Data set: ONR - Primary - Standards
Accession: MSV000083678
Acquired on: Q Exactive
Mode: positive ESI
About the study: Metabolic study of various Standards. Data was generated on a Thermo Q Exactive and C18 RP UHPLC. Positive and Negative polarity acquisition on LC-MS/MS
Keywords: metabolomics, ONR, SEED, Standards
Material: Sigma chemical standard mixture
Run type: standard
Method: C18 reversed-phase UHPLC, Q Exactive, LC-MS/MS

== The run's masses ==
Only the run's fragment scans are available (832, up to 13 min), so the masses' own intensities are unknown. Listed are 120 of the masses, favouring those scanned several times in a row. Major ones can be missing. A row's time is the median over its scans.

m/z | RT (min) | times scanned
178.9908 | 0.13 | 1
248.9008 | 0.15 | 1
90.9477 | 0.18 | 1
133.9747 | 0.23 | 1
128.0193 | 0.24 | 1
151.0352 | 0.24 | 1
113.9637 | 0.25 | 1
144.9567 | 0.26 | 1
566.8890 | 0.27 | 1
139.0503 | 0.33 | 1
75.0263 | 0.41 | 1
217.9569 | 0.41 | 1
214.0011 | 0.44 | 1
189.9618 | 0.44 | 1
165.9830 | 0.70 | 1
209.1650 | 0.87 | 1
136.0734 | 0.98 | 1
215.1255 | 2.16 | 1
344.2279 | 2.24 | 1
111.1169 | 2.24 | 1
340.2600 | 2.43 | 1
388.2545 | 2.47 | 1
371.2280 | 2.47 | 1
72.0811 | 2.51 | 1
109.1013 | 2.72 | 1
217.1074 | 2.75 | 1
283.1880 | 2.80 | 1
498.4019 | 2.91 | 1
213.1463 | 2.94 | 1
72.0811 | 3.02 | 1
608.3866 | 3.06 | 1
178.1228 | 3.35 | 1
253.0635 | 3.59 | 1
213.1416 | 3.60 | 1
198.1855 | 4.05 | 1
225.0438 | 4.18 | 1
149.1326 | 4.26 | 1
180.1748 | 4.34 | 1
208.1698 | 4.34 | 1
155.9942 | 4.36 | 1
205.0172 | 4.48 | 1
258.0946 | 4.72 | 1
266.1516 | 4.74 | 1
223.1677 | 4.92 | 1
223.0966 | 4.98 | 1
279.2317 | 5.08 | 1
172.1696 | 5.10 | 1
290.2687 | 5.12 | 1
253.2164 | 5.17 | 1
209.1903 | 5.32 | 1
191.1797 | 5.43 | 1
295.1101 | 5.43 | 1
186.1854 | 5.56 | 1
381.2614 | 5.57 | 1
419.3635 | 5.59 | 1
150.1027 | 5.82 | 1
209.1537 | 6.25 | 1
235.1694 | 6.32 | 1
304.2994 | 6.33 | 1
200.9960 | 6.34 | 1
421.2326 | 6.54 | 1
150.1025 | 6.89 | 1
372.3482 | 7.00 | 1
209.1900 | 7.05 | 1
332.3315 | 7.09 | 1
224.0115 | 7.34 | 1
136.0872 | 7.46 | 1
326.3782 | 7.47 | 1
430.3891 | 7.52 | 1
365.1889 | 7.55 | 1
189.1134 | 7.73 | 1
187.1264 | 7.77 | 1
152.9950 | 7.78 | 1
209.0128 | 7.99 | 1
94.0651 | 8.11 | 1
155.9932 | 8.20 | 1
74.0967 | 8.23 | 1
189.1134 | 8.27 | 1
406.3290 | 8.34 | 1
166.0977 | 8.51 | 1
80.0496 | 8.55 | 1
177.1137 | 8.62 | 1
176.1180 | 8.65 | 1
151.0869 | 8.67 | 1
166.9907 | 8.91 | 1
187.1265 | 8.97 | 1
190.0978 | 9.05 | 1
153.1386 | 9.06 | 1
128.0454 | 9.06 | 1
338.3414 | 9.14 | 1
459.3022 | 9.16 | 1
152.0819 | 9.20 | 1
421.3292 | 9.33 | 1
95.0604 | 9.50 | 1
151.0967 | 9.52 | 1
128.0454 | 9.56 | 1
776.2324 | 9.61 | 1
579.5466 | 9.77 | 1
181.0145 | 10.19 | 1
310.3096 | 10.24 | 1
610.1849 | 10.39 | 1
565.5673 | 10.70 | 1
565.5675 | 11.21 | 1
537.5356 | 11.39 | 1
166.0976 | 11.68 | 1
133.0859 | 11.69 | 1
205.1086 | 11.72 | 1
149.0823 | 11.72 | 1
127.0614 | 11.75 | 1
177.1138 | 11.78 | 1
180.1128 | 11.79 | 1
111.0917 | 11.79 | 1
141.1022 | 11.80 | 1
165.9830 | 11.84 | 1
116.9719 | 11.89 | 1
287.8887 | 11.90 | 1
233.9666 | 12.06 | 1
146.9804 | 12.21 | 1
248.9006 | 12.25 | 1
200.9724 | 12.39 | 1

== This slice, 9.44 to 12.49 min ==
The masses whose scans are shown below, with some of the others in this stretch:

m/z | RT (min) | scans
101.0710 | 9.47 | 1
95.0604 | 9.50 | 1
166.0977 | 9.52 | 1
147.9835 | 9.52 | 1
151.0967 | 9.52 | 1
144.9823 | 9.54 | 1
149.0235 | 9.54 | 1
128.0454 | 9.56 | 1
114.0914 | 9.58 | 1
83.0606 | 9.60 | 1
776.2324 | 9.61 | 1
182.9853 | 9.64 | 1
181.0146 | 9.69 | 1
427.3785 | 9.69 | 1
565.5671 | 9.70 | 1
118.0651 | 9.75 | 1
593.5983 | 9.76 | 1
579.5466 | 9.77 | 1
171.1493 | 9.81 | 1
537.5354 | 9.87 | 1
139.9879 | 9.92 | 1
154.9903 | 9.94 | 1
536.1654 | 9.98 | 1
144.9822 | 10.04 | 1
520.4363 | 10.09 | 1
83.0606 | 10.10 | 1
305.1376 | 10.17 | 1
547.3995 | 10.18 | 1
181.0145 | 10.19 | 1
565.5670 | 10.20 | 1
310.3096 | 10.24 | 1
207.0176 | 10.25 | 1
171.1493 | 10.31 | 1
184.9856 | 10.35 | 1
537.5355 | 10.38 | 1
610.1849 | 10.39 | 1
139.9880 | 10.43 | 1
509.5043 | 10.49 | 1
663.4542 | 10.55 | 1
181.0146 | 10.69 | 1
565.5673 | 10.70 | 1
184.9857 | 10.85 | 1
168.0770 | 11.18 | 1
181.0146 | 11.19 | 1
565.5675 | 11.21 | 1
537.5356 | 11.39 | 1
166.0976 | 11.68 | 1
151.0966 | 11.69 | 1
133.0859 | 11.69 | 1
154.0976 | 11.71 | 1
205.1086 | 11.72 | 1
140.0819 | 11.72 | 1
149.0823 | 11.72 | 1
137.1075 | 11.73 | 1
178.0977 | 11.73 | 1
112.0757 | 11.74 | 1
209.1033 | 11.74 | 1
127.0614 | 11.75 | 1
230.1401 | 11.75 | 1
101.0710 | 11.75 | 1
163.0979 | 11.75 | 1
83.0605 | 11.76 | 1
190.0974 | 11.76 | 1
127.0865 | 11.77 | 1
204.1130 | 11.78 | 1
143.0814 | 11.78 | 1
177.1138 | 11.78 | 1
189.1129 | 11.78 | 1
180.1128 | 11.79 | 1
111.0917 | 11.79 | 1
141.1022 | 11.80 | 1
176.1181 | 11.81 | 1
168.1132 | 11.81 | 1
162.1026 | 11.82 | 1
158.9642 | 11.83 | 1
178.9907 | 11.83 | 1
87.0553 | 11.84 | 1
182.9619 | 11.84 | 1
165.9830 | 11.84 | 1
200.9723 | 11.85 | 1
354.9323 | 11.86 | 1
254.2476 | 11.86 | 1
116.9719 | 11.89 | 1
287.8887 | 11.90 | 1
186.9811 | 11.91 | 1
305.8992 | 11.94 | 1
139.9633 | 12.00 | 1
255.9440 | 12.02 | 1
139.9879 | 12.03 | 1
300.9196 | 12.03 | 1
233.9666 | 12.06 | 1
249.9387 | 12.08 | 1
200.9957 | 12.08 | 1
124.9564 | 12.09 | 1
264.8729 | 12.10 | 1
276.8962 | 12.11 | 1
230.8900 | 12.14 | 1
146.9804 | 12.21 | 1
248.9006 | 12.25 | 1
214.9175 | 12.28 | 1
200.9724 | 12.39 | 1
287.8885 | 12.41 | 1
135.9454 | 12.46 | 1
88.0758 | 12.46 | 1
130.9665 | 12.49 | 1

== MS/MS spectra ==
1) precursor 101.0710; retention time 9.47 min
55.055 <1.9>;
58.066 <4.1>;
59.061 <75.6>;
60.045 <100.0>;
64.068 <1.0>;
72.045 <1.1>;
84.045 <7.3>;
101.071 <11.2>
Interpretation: Ion formula probably C4H9N2O+. Confidence 0.88.
Peaks: 58.066 C3H8N+ (HNCO lost); 59.061 C2H7N2+ (C2H2O lost); 60.045 C2H6NO+ (C2H3N lost); 84.045 C4H6NO+ (NH3 lost); 101.071 C4H9N2O+ (precursor)

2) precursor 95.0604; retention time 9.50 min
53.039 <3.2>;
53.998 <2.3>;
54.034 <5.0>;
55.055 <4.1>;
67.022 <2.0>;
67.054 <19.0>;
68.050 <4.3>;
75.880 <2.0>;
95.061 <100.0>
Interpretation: C5H7N2+; most likely C5H6N2 as [M+H]+. No structure assigned.

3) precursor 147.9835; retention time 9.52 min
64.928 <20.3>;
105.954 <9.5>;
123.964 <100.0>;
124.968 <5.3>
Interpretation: Reads as inorganic or metal-containing ion. Confidence 0.80.

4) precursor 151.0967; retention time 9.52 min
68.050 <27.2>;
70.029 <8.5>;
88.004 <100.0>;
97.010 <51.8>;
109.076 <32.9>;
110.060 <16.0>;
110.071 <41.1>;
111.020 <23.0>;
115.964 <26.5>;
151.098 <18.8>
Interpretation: Unknown.

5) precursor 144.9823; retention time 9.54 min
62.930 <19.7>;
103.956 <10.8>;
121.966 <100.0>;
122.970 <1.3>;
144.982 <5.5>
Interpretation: Reads as inorganic or metal-containing ion. Confidence 0.80.

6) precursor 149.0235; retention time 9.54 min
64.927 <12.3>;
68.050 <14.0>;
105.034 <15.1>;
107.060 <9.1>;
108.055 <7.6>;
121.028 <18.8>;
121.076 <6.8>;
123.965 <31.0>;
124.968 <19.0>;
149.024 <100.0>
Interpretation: Ion formula probably C8H5O3+.

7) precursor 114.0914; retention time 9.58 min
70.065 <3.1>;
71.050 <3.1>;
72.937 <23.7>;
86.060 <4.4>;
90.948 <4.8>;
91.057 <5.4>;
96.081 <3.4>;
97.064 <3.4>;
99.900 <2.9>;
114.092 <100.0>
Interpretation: C6H12NO+; most likely C6H11NO as [M+H]+. No structure assigned.

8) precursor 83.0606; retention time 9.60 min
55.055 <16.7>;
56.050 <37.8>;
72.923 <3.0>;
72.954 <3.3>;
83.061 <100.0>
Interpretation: C4H7N2+; most likely C4H6N2 as [M+H]+. No structure assigned. Confidence 0.98.
Ranked candidates for C4H6N2 [M+H]+: Fomepizole, Cc1cn[nH]c1 34%; 4-methylimidazole, Cc1cnc[nH]1 7%; 1-Methylimidazole, Cn1ccnc1 5%; not listed 54%
Peaks: 56.050 C3H6N+ (HCN lost); 83.061 C4H7N2+ (precursor)

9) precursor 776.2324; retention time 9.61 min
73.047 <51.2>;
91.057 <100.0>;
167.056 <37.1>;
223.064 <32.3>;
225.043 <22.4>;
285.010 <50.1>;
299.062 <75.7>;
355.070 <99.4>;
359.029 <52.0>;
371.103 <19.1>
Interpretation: Reads as siloxane background ion. Confidence 0.95.

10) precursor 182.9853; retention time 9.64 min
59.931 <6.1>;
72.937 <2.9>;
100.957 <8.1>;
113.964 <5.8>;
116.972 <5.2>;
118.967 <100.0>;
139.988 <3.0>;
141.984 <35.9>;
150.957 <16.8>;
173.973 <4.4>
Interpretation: Reads as inorganic or metal-containing ion. Confidence 0.80.

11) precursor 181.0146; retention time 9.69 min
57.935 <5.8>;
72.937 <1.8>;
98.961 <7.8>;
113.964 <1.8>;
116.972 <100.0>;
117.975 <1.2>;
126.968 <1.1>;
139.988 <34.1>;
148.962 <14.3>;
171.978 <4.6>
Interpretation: Reads as inorganic or metal-containing ion. Confidence 0.80.

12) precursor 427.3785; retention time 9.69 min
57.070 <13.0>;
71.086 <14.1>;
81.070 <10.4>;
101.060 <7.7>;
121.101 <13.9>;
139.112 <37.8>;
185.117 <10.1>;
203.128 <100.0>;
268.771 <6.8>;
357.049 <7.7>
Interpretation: C26H51O4+; most likely C26H50O4 as [M+H]+. No structure assigned. Confidence 0.97. Likely class: Fatty Acyls.
Peaks: 57.070 C4H9+; 71.086 C5H11+; 81.070 C6H9+; 101.060 C5H9O2+; 121.101 C9H13+; 139.112 C9H15O+; 185.117 C10H17O3+; 203.128 C10H19O4+

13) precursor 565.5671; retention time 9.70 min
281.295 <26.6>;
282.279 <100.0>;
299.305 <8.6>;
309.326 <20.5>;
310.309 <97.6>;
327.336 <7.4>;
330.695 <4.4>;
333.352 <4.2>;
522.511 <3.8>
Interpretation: [M+H]+ of C36H72N2O2; probably N-[2-(hexadecanoylamino)ethyl]octadecanamide, CCCCCCCCCCCCCCCCCC(=O)NCCNC(=O)CCCCCCCCCCCCCCC or a near isomer. Confidence 0.73. Likely class: Fatty Acyls.
Peaks: 281.295 C18H37N2+; 282.279 C18H36NO+; 299.305 C18H39N2O+; 309.326 C20H41N2+; 310.309 C20H40NO+; 333.352 C24H45+

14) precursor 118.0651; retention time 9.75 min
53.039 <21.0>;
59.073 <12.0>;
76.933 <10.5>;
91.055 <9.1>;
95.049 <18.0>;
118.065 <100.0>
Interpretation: The ion is C8H8N+.

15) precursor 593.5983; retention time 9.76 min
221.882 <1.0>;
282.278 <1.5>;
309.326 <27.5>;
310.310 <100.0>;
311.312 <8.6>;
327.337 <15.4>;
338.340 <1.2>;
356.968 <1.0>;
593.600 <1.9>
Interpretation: [M+H]+ of C38H76N2O2; probably CCCCCCCCCCCCCCCCCC(=O)NCCNC(=O)CCCCCCCCCCCCCCCCC or a near isomer. Confidence 0.75. Likely class: Fatty Acyls.
Peaks: 309.326 C20H41N2+; 310.310 C20H40NO+; 327.337 C20H43N2O+; 593.600 C38H77N2O2+ (precursor)

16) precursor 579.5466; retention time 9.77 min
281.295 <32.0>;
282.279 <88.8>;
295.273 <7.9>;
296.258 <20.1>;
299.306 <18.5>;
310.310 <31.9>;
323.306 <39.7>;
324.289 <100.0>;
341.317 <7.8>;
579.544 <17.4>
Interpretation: C36H71N2O3+; most likely C36H70N2O3 as [M+H]+. No structure assigned. Confidence 0.95. Likely class: Fatty Acyls.
Ranked candidates for C36H70N2O3 [M+H]+: CCCCCCCCCCCCCCCC(=O)NCCN(C(C)=O)C(=O)CCCCCCCCCCCCCCC (in silico) 22%; not listed 78%
Peaks: 281.295 C18H37N2+; 282.279 C18H36NO+; 296.258 C18H34NO2+; 299.306 C18H39N2O+; 310.310 C20H40NO+; 323.306 C20H39N2O+; 324.289 C20H38NO2+; 341.317 C20H41N2O2+; 579.544 C36H71N2O3+ (precursor)

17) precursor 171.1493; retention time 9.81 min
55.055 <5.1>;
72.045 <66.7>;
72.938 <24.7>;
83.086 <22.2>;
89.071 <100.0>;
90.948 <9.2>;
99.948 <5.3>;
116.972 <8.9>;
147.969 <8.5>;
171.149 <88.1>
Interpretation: [M+H]+ of C9H18N2O; best candidate, uncertain: 3-Cyclohexyl-1,1-dimethylurea, CN(C)C(=O)NC1CCCCC1. Confidence 0.58.
Ranked candidates for C9H18N2O [M+H]+: 3-Cyclohexyl-1,1-dimethylurea, CN(C)C(=O)NC1CCCCC1 58%; not listed 42%
Peaks: 55.055 C4H7+; 72.045 C3H6NO+ (C6H13N lost); 83.086 C6H11+ (C3H8N2O lost); 89.071 C3H9N2O+ (C6H10 lost); 171.149 C9H19N2O+ (precursor)

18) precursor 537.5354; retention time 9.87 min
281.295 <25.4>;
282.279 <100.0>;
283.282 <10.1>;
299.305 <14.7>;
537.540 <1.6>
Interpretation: Tentatively N-[2-(hexadecanoylamino)ethyl]hexadecanamide, CCCCCCCCCCCCCCCC(=O)NCCNC(=O)CCCCCCCCCCCCCCC or a related isomer (C34H68N2O2, [M+H]+). Confidence 0.68. Likely class: Fatty Acyls.
Peaks: 281.295 C18H37N2+; 282.279 C18H36NO+; 299.305 C18H39N2O+; 537.540 C34H69N2O2+ (precursor)

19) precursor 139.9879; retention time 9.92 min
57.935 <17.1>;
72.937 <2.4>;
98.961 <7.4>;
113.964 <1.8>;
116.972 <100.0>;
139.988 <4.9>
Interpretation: Reads as inorganic or metal-containing ion. Confidence 0.80.

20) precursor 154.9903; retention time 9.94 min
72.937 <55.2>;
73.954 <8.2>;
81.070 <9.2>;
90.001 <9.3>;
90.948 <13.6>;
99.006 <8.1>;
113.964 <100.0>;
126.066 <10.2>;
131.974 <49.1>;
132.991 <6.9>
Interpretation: Reads as inorganic or metal-containing ion. Confidence 0.80.

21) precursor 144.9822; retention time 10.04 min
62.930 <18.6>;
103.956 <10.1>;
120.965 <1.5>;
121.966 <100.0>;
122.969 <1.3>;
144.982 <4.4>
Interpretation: Reads as inorganic or metal-containing ion. Confidence 0.80.

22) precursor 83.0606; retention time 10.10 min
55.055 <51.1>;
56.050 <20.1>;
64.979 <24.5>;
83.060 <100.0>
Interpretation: C4H7N2+; most likely C4H6N2 as [M+H]+. No structure assigned.

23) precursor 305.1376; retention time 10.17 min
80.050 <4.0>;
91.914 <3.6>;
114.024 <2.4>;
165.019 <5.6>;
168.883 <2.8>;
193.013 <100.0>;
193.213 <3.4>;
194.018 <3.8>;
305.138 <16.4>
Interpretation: Ion formula probably C17H21O5+. A better scan would help confirm this. Confidence 0.82.
Ranked candidates for C17H20O5 [M+H]+: 2-ethylhexyl 1,3-dioxo-2-benzofuran-5-carboxylate, CCCCC(CC)COC(=O)c1ccc2c(c1)C(=O)OC2=O 19%; octyl 1,3-dioxo-2-benzofuran-5-carboxylate, CCCCCCCCOC(=O)c1ccc2c(c1)C(=O)OC2=O 8%; octan-3-yl 1,3-dioxo-2-benzofuran-5-carboxylate, CCCCCC(CC)OC(=O)c1ccc2c(c1)C(=O)OC2=O 3%; not listed 70%
Peaks: 165.019 C8H5O4+; 193.013 C9H5O5+; 305.138 C17H21O5+ (precursor)

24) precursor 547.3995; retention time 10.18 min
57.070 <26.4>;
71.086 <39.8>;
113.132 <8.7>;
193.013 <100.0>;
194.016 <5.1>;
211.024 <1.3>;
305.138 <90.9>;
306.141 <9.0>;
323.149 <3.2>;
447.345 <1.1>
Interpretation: C33H55O6+; most likely C33H54O6 as [M+H]+. No structure assigned. Confidence 1.00. Likely class: Benzene and substituted derivatives.
Peaks: 57.070 C4H9+; 71.086 C5H11+; 113.132 C8H17+; 193.013 C9H5O5+; 305.138 C17H21O5+

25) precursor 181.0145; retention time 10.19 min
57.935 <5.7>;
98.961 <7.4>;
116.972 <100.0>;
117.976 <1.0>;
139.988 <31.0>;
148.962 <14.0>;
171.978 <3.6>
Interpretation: Reads as inorganic or metal-containing ion. Confidence 0.80.

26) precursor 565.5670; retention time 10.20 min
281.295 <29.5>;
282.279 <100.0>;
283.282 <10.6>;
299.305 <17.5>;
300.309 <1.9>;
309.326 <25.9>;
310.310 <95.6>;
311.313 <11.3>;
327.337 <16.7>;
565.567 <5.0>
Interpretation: [M+H]+ of C36H72N2O2; probably N-[2-(hexadecanoylamino)ethyl]octadecanamide, CCCCCCCCCCCCCCCCCC(=O)NCCNC(=O)CCCCCCCCCCCCCCC or a near isomer. Confidence 0.73. Likely class: Fatty Acyls.
Peaks: 281.295 C18H37N2+; 282.279 C18H36NO+; 299.305 C18H39N2O+; 309.326 C20H41N2+; 310.310 C20H40NO+; 327.337 C20H43N2O+; 565.567 C36H73N2O2+ (precursor)

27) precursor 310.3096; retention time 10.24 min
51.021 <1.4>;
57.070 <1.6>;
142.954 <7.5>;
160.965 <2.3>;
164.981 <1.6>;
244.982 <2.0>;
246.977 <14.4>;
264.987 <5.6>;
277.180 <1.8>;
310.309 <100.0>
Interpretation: The ion is C20H40NO+. Possibly formed in the source.

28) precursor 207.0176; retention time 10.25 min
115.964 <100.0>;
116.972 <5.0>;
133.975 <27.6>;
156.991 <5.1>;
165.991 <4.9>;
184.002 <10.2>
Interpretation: Reads as inorganic or metal-containing ion. Confidence 0.80.

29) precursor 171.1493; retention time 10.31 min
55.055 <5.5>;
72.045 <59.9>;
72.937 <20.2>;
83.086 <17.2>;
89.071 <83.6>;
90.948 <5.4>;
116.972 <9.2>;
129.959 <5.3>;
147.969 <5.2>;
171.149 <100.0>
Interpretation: [M+H]+ of C9H18N2O; best candidate, uncertain: 3-Cyclohexyl-1,1-dimethylurea, CN(C)C(=O)NC1CCCCC1. Confidence 0.58.
Ranked candidates for C9H18N2O [M+H]+: 3-Cyclohexyl-1,1-dimethylurea, CN(C)C(=O)NC1CCCCC1 58%; not listed 42%
Peaks: 55.055 C4H7+; 72.045 C3H6NO+ (C6H13N lost); 83.086 C6H11+ (C3H8N2O lost); 89.071 C3H9N2O+ (C6H10 lost); 171.149 C9H19N2O+ (precursor)

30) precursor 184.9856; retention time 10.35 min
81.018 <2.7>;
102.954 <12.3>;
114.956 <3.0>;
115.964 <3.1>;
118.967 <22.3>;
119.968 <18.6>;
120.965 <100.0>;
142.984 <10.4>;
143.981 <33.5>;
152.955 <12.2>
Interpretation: Reads as inorganic or metal-containing ion. Confidence 0.80.

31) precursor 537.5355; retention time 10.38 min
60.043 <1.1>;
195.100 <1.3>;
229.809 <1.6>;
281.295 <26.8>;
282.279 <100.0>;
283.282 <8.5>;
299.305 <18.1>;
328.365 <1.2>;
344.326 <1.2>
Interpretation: Tentatively N-[2-(hexadecanoylamino)ethyl]hexadecanamide, CCCCCCCCCCCCCCCC(=O)NCCNC(=O)CCCCCCCCCCCCCCC or a related isomer (C34H68N2O2, [M+H]+). Confidence 0.68. Likely class: Fatty Acyls.
Peaks: 281.295 C18H37N2+; 282.279 C18H36NO+; 299.305 C18H39N2O+

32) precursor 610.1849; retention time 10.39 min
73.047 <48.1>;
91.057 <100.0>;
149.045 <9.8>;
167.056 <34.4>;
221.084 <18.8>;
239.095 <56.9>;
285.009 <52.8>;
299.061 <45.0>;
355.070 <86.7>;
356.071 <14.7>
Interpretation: Reads as siloxane background ion. Confidence 0.95.

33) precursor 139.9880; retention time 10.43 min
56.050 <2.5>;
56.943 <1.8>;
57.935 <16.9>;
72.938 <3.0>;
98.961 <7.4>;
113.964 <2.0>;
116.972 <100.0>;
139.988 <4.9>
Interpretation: Reads as inorganic or metal-containing ion. Confidence 0.80.

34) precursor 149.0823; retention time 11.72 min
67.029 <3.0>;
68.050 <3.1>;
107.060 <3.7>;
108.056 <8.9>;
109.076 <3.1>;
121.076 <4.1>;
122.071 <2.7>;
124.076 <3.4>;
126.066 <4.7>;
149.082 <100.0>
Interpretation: The ion is C7H9N4+. Confidence 1.00.
Peaks: 67.029 C3H3N2+ (C4H6N2 lost); 68.050 C4H6N+ (C3H3N3 lost); 107.060 C6H7N2+ (CH2N2 lost); 108.056 C5H6N3+ (C2H3N lost); 109.076 C6H9N2+ (CN2 lost); 122.071 C6H8N3+ (HCN lost); 149.082 C7H9N4+ (precursor)

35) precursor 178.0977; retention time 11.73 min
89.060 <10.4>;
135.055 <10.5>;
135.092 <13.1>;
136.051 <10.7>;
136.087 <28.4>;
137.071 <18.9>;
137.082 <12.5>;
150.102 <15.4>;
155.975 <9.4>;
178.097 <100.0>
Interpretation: The ion is C9H12N3O+. Confidence 0.97.
Peaks: 135.055 C7H7N2O+ (C2H5N lost); 135.092 C8H11N2+ (HNCO lost); 136.051 C6H6N3O+ (C3H6 lost); 136.087 C7H10N3+ (C2H2O lost); 137.071 C7H9N2O+ (C2H3N lost); 150.102 C8H12N3+ (CO lost); 178.097 C9H12N3O+ (precursor)

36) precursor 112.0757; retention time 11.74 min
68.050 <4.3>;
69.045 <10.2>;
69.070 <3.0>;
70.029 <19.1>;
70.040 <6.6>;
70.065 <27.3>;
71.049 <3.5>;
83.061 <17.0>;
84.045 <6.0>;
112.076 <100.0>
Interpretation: C6H10NO+; most likely C6H9NO as [M+H]+. No structure assigned. Confidence 0.96.
Ranked candidates for C6H9NO [M+H]+: N-Vinyl-2-pyrrolidone, C=CN1CCCC1=O 8%; 2-methyl-3,5-dihydro-2H-pyridin-4-one, CC1CC(=O)CC=N1 5%; Cc1nc(C)c(C)o1 4%; 4-[(E)-prop-1-enyl]azetidin-2-one, CC=CC1CC(=O)N1 3%; not listed 80%
Peaks: 68.050 C4H6N+ (C2H4O lost); 69.070 C5H9+ (HNCO lost); 70.029 C3H4NO+ (C3H6 lost); 70.065 C4H8N+ (C2H2O lost); 71.049 C4H7O+ (C2H3N lost); 84.045 C4H6NO+ (C2H4 lost); 112.076 C6H10NO+ (precursor)

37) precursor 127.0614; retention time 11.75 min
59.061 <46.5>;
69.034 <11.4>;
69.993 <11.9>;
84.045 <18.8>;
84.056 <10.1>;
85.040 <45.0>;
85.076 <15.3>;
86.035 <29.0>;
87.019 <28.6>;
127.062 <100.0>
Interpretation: The ion is C4H7N4O+.

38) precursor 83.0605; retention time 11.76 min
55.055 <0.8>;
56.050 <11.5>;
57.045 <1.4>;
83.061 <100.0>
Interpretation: C4H7N2+; most likely C4H6N2 as [M+H]+. No structure assigned. Confidence 0.99.
Ranked candidates for C4H6N2 [M+H]+: Fomepizole, Cc1cn[nH]c1 37%; 1-Methylimidazole, Cn1ccnc1 11%; 4-methylimidazole, Cc1cnc[nH]1 8%; not listed 44%
Peaks: 56.050 C3H6N+ (HCN lost); 57.045 C2H5N2+ (C2H2 lost); 83.061 C4H7N2+ (precursor)

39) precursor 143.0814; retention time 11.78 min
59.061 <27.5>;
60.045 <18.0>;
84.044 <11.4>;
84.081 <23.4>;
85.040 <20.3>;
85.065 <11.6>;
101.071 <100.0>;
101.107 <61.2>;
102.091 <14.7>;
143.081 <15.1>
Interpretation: C6H11N2O2+; most likely C6H10N2O2 as [M+H]+. No structure assigned. Confidence 0.93. Likely class: Carboxylic acids and derivatives.
Peaks: 59.061 C2H7N2+ (C4H4O2 lost); 60.045 C2H6NO+ (C4H5NO lost); 84.044 C4H6NO+ (C2H5NO lost); 84.081 C5H10N+ (CHNO2 lost); 85.040 C3H5N2O+ (C3H6O lost); 85.065 C5H9O+ (CH2N2O lost); 101.071 C4H9N2O+ (C2H2O lost); 143.081 C6H11N2O2+ (precursor)

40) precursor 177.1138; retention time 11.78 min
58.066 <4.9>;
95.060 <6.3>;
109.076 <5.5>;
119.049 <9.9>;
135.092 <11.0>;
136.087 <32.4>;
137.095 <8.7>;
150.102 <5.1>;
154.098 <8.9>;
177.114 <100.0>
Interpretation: The ion is C9H13N4+. Confidence 0.93.
Peaks: 58.066 C3H8N+; 95.060 C5H7N2+ (C4H6N2 lost); 109.076 C6H9N2+ (C3H4N2 lost); 135.092 C8H11N2+ (CH2N2 lost); 136.087 C7H10N3+ (C2H3N lost); 137.095 C7H11N3+•; 150.102 C8H12N3+ (HCN lost); 177.114 C9H13N4+ (precursor)

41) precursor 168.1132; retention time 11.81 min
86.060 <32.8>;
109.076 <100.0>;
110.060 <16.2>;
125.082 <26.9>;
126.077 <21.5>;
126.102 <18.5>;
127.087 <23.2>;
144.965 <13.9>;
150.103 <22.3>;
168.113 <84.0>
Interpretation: C8H14N3O+; most likely C8H13N3O as [M+H]+. No structure assigned. Confidence 0.85.
Peaks: 86.060 C4H8NO+ (C4H6N2 lost); 109.076 C6H9N2+ (C2H5NO lost); 110.060 C6H8NO+ (C2H6N2 lost); 126.102 C6H12N3+ (C2H2O lost); 127.087 C6H11N2O+ (C2H3N lost); 150.103 C8H12N3+ (H2O lost); 168.113 C8H14N3O+ (precursor)

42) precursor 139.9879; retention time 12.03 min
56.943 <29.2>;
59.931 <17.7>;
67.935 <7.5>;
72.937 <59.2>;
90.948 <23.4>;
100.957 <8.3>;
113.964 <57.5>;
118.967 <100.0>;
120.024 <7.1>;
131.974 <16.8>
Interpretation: Reads as inorganic or metal-containing ion. Confidence 0.80.

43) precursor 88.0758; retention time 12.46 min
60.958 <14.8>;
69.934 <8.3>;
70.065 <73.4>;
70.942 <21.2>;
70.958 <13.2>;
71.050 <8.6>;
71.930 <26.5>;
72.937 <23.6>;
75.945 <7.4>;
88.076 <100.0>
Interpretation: C4H10NO+; most likely C4H9NO as [M+H]+. No structure assigned.

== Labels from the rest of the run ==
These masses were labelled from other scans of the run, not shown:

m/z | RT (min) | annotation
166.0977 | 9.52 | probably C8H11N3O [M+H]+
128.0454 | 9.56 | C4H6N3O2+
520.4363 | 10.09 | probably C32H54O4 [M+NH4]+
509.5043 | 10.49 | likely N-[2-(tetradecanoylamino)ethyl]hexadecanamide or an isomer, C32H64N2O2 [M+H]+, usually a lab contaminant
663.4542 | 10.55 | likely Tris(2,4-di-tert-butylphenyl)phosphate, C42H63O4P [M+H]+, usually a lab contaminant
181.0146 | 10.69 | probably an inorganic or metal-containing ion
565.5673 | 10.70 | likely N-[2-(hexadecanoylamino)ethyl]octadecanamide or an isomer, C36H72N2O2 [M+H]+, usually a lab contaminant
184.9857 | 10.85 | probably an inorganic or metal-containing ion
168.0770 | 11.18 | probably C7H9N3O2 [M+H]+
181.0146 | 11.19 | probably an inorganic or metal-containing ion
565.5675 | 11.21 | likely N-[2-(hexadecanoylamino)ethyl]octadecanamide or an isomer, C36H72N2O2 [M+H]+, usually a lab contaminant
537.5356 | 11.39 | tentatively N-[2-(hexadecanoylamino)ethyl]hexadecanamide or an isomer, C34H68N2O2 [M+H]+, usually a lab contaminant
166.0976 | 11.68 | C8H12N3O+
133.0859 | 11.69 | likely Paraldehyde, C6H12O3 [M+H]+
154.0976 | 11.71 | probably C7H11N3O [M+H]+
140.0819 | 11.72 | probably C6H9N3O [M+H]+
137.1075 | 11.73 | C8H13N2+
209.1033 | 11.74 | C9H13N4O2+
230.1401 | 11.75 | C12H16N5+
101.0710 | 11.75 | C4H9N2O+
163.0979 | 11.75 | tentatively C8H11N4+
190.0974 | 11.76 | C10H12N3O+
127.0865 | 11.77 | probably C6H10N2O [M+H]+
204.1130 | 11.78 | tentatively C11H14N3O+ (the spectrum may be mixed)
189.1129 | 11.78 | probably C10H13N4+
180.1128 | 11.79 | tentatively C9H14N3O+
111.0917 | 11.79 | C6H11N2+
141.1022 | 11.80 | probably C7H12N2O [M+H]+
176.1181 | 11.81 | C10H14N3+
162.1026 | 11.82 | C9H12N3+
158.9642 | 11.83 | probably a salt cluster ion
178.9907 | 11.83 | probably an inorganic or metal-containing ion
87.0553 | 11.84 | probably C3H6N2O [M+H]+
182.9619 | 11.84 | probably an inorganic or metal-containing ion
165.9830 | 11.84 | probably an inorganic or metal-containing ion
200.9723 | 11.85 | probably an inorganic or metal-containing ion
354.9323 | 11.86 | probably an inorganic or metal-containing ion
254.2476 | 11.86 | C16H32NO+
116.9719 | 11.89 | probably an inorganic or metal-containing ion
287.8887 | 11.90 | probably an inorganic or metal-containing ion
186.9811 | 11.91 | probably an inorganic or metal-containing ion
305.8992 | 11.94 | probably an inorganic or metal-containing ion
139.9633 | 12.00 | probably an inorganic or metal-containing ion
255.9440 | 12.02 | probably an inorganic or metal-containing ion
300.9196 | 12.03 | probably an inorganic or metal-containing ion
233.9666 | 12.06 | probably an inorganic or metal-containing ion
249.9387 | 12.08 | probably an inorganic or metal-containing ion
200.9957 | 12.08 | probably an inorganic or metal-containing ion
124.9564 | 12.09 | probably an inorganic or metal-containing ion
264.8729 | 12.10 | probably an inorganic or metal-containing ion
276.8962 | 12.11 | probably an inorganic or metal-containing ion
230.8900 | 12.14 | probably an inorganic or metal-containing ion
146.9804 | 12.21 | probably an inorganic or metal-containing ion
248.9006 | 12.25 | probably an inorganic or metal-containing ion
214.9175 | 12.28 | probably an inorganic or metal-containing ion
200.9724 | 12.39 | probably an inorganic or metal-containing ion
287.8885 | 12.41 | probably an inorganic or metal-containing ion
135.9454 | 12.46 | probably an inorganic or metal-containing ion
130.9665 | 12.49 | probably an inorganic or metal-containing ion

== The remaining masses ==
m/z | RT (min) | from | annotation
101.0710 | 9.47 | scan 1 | tentatively C4H9N2O+
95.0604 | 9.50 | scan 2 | probably C5H6N2 [M+H]+
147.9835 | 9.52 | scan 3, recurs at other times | probably an inorganic or metal-containing ion (perhaps background, or a peak's tail)
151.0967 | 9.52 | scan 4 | not assigned
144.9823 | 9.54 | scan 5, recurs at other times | probably an inorganic or metal-containing ion (perhaps background, or a peak's tail)
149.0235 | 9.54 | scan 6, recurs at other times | tentatively C8H5O3+ (perhaps background, or a peak's tail)
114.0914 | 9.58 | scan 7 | probably C6H11NO [M+H]+
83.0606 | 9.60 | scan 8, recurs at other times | probably C4H6N2 [M+H]+ (perhaps background, or a peak's tail)
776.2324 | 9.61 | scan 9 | probably a siloxane background ion
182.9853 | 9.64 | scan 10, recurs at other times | probably an inorganic or metal-containing ion (perhaps background, or a peak's tail)
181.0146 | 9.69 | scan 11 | probably an inorganic or metal-containing ion
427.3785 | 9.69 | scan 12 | probably C26H50O4 [M+H]+
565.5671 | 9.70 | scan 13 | likely N-[2-(hexadecanoylamino)ethyl]octadecanamide or an isomer, C36H72N2O2 [M+H]+, usually a lab contaminant
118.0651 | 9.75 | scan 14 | probably C8H8N+
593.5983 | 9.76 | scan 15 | likely CCCCCCCCCCCCCCCCCC(=O)NCCNC(=O)CCCCCCCCCCCCCCCCC or an isomer, C38H76N2O2 [M+H]+, usually a lab contaminant
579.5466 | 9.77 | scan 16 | probably C36H70N2O3 [M+H]+
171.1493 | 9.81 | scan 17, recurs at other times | tentatively 3-Cyclohexyl-1,1-dimethylurea, C9H18N2O [M+H]+ (perhaps background, or a peak's tail)
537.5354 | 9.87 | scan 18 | tentatively N-[2-(hexadecanoylamino)ethyl]hexadecanamide or an isomer, C34H68N2O2 [M+H]+, usually a lab contaminant
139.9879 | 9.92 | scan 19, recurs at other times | probably an inorganic or metal-containing ion (perhaps background, or a peak's tail)
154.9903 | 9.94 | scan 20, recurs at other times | probably an inorganic or metal-containing ion (perhaps background, or a peak's tail)
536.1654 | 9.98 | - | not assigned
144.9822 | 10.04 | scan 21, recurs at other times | probably an inorganic or metal-containing ion (perhaps background, or a peak's tail)
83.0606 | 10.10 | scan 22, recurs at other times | probably C4H6N2 [M+H]+ (perhaps background, or a peak's tail)
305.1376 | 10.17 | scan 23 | tentatively C17H21O5+
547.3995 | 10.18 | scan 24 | probably C33H54O6 [M+H]+
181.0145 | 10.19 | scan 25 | probably an inorganic or metal-containing ion
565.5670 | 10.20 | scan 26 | likely N-[2-(hexadecanoylamino)ethyl]octadecanamide or an isomer, C36H72N2O2 [M+H]+, usually a lab contaminant
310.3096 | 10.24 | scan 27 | probably C20H40NO+
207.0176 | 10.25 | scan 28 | probably an inorganic or metal-containing ion
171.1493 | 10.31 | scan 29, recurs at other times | tentatively 3-Cyclohexyl-1,1-dimethylurea, C9H18N2O [M+H]+ (perhaps background, or a peak's tail)
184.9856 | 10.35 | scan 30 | probably an inorganic or metal-containing ion
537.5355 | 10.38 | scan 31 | tentatively N-[2-(hexadecanoylamino)ethyl]hexadecanamide or an isomer, C34H68N2O2 [M+H]+, usually a lab contaminant
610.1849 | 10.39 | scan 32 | probably a siloxane background ion
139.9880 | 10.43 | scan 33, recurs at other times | probably an inorganic or metal-containing ion (perhaps background, or a peak's tail)
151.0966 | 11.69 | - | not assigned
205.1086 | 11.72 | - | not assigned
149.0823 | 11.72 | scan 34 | C7H9N4+
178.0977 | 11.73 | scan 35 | C9H12N3O+
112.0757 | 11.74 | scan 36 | probably C6H9NO [M+H]+
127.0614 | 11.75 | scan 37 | probably C4H7N4O+
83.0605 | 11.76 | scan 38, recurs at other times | probably C4H6N2 [M+H]+ (perhaps background, or a peak's tail)
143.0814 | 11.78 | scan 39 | probably C6H10N2O2 [M+H]+
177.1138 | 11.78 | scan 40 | C9H13N4+
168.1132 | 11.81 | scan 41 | probably C8H13N3O [M+H]+
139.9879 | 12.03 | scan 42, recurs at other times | probably an inorganic or metal-containing ion (perhaps background, or a peak's tail)
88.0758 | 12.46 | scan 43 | probably C4H9NO [M+H]+